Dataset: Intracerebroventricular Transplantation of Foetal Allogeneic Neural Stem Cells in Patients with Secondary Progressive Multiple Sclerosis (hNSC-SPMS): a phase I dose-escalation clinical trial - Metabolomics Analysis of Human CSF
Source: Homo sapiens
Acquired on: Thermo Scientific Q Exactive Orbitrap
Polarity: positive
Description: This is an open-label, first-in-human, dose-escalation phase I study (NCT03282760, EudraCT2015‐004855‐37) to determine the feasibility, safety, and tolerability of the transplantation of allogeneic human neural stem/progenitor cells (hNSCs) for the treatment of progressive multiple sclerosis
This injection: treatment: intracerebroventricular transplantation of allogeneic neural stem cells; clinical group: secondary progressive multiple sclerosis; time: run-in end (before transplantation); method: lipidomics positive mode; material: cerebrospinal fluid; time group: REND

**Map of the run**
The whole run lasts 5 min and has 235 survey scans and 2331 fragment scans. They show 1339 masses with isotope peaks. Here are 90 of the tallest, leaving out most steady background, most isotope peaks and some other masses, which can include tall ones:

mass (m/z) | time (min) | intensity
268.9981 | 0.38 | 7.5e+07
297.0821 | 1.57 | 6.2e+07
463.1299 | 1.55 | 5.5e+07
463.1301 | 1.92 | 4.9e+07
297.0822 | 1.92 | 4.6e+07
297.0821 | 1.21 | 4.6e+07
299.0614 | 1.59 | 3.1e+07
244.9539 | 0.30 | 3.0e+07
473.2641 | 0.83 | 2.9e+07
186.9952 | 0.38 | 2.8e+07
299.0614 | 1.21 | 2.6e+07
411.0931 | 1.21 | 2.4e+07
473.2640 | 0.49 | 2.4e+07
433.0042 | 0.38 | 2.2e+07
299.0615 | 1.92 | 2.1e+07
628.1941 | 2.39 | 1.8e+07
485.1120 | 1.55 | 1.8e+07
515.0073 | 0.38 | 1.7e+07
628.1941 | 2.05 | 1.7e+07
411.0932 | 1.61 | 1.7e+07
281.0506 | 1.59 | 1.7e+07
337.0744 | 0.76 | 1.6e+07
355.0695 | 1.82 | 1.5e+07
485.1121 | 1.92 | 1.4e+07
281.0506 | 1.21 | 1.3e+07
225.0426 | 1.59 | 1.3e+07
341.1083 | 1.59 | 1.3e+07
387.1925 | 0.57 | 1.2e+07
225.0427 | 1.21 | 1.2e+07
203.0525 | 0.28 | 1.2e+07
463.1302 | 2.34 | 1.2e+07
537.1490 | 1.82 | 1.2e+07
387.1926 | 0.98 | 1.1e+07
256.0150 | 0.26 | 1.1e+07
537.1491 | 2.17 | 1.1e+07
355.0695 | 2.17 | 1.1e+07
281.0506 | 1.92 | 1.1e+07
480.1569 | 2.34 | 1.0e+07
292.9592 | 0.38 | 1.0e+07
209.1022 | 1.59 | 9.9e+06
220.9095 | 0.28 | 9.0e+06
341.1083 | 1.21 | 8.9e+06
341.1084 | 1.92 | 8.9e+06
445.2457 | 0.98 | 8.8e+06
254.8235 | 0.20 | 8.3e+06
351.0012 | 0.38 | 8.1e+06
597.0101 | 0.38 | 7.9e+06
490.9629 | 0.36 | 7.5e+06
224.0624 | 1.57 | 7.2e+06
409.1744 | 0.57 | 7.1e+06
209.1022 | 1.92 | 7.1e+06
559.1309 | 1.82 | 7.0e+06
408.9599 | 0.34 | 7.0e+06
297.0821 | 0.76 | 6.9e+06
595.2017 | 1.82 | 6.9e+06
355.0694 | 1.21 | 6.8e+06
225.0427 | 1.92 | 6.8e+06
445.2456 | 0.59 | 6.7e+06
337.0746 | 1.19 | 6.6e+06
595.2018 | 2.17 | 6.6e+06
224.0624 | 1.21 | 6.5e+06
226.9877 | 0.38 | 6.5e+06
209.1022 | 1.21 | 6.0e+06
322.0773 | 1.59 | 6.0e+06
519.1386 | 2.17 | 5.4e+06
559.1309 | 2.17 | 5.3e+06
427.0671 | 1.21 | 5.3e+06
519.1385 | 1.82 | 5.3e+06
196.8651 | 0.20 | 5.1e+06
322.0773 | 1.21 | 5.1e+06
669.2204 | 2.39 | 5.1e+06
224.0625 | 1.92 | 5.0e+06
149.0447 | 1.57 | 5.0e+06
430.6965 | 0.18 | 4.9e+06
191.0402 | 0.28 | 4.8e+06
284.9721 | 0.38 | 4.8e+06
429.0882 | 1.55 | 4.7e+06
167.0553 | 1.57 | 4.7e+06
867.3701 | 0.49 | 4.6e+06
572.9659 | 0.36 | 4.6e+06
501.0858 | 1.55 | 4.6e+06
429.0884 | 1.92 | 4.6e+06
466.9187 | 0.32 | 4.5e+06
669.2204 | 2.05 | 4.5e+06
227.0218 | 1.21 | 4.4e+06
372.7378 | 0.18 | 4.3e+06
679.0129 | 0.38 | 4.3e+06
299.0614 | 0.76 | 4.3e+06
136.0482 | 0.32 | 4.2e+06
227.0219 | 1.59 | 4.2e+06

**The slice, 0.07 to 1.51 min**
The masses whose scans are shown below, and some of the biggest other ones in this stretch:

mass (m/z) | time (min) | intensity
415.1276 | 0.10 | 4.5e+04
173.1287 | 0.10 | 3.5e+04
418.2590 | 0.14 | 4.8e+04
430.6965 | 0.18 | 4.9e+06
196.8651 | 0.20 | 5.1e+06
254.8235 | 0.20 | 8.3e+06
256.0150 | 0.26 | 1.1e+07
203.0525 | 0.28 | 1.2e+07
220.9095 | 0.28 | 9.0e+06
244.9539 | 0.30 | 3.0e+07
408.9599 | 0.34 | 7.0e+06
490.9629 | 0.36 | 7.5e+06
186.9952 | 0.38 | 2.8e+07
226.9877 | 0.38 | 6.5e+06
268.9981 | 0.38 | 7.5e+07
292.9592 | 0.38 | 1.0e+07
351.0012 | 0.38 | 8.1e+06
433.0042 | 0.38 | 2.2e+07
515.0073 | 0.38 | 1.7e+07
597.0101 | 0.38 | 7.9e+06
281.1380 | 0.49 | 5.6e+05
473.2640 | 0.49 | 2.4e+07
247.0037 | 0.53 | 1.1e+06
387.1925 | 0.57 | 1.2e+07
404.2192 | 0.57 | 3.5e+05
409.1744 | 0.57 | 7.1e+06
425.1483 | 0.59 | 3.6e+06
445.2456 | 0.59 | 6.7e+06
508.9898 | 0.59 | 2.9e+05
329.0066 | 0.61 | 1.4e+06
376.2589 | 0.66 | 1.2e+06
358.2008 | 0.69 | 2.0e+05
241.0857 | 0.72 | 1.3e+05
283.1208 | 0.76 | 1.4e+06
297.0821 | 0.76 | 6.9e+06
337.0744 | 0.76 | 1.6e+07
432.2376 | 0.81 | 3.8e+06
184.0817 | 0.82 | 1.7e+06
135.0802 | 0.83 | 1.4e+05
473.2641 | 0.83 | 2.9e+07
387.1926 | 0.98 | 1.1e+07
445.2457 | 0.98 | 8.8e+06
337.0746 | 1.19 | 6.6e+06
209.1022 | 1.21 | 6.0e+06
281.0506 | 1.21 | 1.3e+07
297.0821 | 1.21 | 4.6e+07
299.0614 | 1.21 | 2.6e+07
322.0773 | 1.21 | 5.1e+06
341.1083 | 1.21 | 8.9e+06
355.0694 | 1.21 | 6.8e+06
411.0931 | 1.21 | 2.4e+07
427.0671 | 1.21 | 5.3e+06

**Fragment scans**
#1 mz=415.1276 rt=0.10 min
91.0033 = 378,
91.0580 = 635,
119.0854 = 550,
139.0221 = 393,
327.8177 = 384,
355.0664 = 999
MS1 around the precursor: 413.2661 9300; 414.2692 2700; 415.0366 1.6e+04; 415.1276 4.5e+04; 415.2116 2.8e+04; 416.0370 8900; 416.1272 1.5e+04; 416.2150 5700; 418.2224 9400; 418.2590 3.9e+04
Likely siloxane background ion. This scan alone may not settle the call. Confidence 0.93.

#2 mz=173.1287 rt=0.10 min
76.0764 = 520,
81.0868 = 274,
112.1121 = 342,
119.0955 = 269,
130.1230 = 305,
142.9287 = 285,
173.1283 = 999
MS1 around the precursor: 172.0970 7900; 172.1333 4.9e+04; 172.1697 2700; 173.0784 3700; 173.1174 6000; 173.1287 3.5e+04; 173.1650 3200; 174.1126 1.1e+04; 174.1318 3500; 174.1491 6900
Ion formula probably C8H17N2O2+. Confidence 0.73.
Assigned peaks:
- m/z 173.1283 C8H17N2O2+ precursor
- m/z 130.1230 C7H16NO+ loss of HNCO
- m/z 112.1121 C7H14N+ loss of CH3NO2
- m/z 76.0764 C3H10NO+ loss of C5H7NO

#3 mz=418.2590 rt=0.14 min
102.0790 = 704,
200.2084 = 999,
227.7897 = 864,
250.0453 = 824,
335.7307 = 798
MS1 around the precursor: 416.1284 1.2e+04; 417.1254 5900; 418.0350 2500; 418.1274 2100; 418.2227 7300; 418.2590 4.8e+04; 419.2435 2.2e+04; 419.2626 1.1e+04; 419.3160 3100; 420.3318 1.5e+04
Ion formula probably C24H36NO5+. This scan alone may not settle the call. Some main peaks are unassigned, so the spectrum may be mixed.

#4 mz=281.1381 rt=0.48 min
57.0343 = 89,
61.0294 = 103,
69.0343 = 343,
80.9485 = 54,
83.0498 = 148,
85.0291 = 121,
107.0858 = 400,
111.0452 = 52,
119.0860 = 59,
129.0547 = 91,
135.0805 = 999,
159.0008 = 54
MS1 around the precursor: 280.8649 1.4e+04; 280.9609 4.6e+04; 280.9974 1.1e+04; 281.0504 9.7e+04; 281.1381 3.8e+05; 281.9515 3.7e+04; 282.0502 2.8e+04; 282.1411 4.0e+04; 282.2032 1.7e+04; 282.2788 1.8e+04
Ion formula C15H21O5+; adduct and structure open. Confidence 1.00.
Assigned peaks:
- m/z 135.0805 C9H11O+
- m/z 129.0547 C6H9O3+
- m/z 119.0860 C9H11+
- m/z 111.0452 C6H7O2+
- m/z 107.0858 C8H11+
- m/z 85.0291 C4H5O2+
- m/z 83.0498 C5H7O+
- m/z 69.0343 C4H5O+
- m/z 61.0294 C2H5O2+
- m/z 57.0343 C3H5O+
Chance of each structure for C15H22O6 [M+H-H2O]+:
- 0.27 Cc1ccc(C2OC(CO)C(O)C(C(O)CO)O2)cc1C
- 0.09 Cc1ccc(C2OCC(O)C(C(O)C(O)CO)O2)cc1C
- 0.07 Cc1ccc(C2OCC(O)C(C(O)C(O)CO)O2)c(C)c1
- 0.57 something else

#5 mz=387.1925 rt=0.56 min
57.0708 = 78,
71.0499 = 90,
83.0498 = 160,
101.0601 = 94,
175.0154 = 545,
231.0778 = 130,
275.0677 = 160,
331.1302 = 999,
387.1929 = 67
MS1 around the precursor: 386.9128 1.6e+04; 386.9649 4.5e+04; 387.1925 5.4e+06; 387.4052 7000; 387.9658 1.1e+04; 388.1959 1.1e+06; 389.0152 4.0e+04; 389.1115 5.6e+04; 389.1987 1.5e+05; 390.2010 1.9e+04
Ion formula probably C21H27N2O5+. Confidence 0.75.
Assigned peaks:
- m/z 387.1929 C21H27N2O5+ precursor
- m/z 331.1302 C17H19N2O5+ loss of C4H8
- m/z 275.0677 C13H11N2O5+
- m/z 231.0778 C12H11N2O3+
- m/z 101.0601 C5H9O2+
- m/z 83.0498 C5H7O+
- m/z 71.0499 C4H7O+
- m/z 57.0708 C4H9+

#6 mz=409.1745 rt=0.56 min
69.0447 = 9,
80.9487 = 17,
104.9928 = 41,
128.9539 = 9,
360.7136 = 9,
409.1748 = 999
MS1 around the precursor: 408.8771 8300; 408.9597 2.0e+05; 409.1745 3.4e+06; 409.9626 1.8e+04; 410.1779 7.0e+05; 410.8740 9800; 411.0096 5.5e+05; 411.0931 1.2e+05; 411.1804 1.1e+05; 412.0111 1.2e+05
Comes out with scan 5, and together they fit one molecule, C21H26N2O5, as [M+H]+ there and [M+Na]+ here. So this ion is probably C21H26N2NaO5+.
Assigned peaks:
- m/z 409.1748 C21H26N2NaO5+ precursor
- m/z 69.0447 C3H5N2+

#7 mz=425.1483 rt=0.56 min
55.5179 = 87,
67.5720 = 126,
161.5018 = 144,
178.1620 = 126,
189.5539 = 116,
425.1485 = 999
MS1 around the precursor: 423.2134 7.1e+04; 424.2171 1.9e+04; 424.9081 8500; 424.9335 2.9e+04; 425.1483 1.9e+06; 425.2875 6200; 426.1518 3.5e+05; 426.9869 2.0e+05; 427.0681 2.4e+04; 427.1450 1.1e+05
Appears at about the same time as scan 5, and the two masses fit one molecule, C21H26N2O5, as [M+H]+ there and [M+K]+ here. That would make the ion C21H26KN2O5+.

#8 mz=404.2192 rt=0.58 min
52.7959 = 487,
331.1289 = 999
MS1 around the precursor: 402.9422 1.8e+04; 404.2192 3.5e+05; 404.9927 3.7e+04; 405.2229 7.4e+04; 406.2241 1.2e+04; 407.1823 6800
Ion formula probably C21H30N3O5+. This ion alone may not settle the call. Confidence 0.74.
Assigned peaks:
- m/z 331.1289 C17H19N2O5+ loss of C4H11N

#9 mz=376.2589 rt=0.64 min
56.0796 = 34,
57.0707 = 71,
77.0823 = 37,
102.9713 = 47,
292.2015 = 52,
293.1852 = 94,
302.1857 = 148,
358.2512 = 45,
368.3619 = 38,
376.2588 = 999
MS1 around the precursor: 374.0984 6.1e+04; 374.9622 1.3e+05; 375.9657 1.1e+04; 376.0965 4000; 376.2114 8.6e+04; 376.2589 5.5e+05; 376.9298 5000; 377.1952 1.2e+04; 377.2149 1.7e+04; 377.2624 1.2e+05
Ion formula probably C21H34N3O3+. This spectrum alone may not be enough to confirm it.

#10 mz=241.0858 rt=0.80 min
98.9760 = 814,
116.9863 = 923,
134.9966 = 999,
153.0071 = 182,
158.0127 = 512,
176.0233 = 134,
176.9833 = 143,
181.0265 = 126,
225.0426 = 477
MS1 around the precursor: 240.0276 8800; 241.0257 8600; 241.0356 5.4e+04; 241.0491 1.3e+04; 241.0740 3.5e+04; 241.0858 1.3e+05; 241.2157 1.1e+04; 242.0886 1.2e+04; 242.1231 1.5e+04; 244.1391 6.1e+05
Probably not a sample metabolite as such: calcium adduct ion, CaC9H17N2O3+. Confidence 0.76. The spectrum may be mixed.

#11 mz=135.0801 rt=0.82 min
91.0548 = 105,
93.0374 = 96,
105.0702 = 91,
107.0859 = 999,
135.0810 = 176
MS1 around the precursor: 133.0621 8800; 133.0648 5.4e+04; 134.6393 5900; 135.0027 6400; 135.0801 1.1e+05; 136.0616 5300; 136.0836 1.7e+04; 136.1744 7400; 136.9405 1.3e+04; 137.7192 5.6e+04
Ion formula C9H11O+; adduct and structure open. Confidence 1.00. Class: Benzene and substituted derivatives. May be an in-source fragment.
Assigned peaks:
- m/z 135.0810 C9H11O+ precursor
- m/z 107.0859 C8H11+ loss of CO
- m/z 105.0702 C8H9+ loss of CH2O
- m/z 91.0548 C7H7+ loss of C2H4O

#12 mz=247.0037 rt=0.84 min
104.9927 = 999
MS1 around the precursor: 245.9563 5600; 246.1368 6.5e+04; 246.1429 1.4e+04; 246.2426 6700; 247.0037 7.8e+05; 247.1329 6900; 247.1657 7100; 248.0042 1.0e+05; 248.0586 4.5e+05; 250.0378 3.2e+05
Candidate ion formulas, none certain: C5H12O7PS+ 0.09. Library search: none.

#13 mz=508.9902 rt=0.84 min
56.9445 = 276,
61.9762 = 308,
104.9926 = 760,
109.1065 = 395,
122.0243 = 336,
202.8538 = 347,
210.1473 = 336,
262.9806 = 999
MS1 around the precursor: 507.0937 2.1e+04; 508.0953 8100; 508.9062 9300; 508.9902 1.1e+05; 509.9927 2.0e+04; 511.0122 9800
Likely inorganic or metal-containing ion. This scan alone may not settle the call. Confidence 0.78.

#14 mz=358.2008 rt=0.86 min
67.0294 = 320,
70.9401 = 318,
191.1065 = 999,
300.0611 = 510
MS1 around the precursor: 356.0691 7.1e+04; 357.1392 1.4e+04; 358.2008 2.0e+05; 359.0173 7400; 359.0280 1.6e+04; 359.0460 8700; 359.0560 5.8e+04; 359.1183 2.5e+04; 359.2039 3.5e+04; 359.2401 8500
Ion formula probably C21H28NO4+. Some main peaks are unassigned, so the spectrum may be mixed.

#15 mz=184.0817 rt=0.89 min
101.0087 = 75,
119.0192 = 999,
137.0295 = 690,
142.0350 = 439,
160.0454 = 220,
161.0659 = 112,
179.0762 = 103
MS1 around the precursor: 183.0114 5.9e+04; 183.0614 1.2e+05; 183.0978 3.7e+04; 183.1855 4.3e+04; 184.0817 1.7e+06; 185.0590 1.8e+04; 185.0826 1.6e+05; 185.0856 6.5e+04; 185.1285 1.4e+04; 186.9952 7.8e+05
Probably not a sample metabolite as such: magnesium adduct ion, MgC7H14NO3+. Confidence 0.67.

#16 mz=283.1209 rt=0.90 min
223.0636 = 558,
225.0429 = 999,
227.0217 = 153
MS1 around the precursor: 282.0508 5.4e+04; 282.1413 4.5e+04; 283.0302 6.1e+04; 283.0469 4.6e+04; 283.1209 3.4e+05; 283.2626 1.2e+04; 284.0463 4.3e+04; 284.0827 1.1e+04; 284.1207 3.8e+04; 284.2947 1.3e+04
Likely siloxane background ion. Confidence 0.95.

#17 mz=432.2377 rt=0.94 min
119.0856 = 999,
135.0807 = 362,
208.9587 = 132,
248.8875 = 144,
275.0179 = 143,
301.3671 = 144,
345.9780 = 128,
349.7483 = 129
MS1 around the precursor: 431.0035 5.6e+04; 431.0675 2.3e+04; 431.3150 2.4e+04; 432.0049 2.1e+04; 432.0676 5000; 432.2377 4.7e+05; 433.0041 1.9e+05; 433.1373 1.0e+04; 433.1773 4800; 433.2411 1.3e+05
Ion formula probably C24H34NO6+. Confidence 0.52.
Assigned peaks:
- m/z 135.0807 C9H11O+
- m/z 119.0856 C9H11+

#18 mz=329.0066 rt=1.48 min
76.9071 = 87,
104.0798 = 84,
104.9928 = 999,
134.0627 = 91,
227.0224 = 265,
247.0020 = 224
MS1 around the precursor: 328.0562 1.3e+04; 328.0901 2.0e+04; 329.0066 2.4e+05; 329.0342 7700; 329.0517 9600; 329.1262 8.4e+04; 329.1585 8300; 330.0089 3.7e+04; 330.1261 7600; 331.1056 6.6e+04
Candidate ion formulas, none certain: C12H10FN2O4S2+ 0.13. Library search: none.

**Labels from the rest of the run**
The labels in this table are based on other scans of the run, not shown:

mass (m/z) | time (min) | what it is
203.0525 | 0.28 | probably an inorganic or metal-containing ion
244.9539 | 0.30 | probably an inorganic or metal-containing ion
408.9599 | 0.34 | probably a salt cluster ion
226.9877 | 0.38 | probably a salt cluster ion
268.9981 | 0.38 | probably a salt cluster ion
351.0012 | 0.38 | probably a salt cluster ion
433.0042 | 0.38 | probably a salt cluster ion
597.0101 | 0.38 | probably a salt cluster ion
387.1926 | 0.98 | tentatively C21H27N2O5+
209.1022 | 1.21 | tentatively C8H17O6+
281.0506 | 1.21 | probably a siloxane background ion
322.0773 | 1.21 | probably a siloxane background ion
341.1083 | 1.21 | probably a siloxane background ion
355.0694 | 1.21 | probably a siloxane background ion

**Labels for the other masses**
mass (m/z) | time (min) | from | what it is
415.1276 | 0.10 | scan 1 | probably a siloxane background ion
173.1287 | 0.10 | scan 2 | tentatively C8H17N2O2+
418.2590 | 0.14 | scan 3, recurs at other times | tentatively C24H36NO5+ (the spectrum may be mixed) (perhaps background, or a peak's tail)
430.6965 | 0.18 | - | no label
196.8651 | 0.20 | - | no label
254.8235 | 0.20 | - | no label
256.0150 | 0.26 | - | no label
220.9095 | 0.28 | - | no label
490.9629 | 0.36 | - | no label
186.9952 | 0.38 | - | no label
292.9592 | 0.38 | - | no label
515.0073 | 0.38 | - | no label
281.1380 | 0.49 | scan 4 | C15H21O5+
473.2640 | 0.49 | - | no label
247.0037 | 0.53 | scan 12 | no label
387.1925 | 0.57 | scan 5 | tentatively C21H27N2O5+, which with 409.1744 and 425.1483 fits [M+H]+ of C21H26N2O5
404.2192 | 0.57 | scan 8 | tentatively C21H30N3O5+
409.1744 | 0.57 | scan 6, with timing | probably [M+Na]+ of the molecule that gives 387.1925 (tentatively C21H26N2O5)
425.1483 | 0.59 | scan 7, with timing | probably [M+K]+ of the molecule that gives 387.1925 (tentatively C21H26N2O5)
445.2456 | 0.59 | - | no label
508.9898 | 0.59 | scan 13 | probably an inorganic or metal-containing ion
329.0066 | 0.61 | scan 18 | no label
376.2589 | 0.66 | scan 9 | tentatively C21H34N3O3+
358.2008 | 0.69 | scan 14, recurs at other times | tentatively C21H28NO4+ (the spectrum may be mixed) (perhaps background, or a peak's tail)
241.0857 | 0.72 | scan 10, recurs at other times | probably a calcium adduct ion (perhaps background, or a peak's tail)
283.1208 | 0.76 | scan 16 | probably a siloxane background ion
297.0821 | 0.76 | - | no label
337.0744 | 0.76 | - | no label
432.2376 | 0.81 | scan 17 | tentatively C24H34NO6+
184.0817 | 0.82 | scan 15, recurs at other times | probably a magnesium adduct ion (perhaps background, or a peak's tail)
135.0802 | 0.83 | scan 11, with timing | C9H11O+, probably an in-source fragment of the molecule that gives 432.2376 (tentatively C24H34NO6+)
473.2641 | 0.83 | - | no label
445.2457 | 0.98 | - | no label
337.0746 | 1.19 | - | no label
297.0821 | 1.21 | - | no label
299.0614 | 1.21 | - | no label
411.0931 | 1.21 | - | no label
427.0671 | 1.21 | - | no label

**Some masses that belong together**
- At 0.57 min, 3 masses probably come from one molecule, C21H26N2O5: 387.1925 [M+H]+, 409.1744 [M+Na]+ and 425.1483 [M+K]+.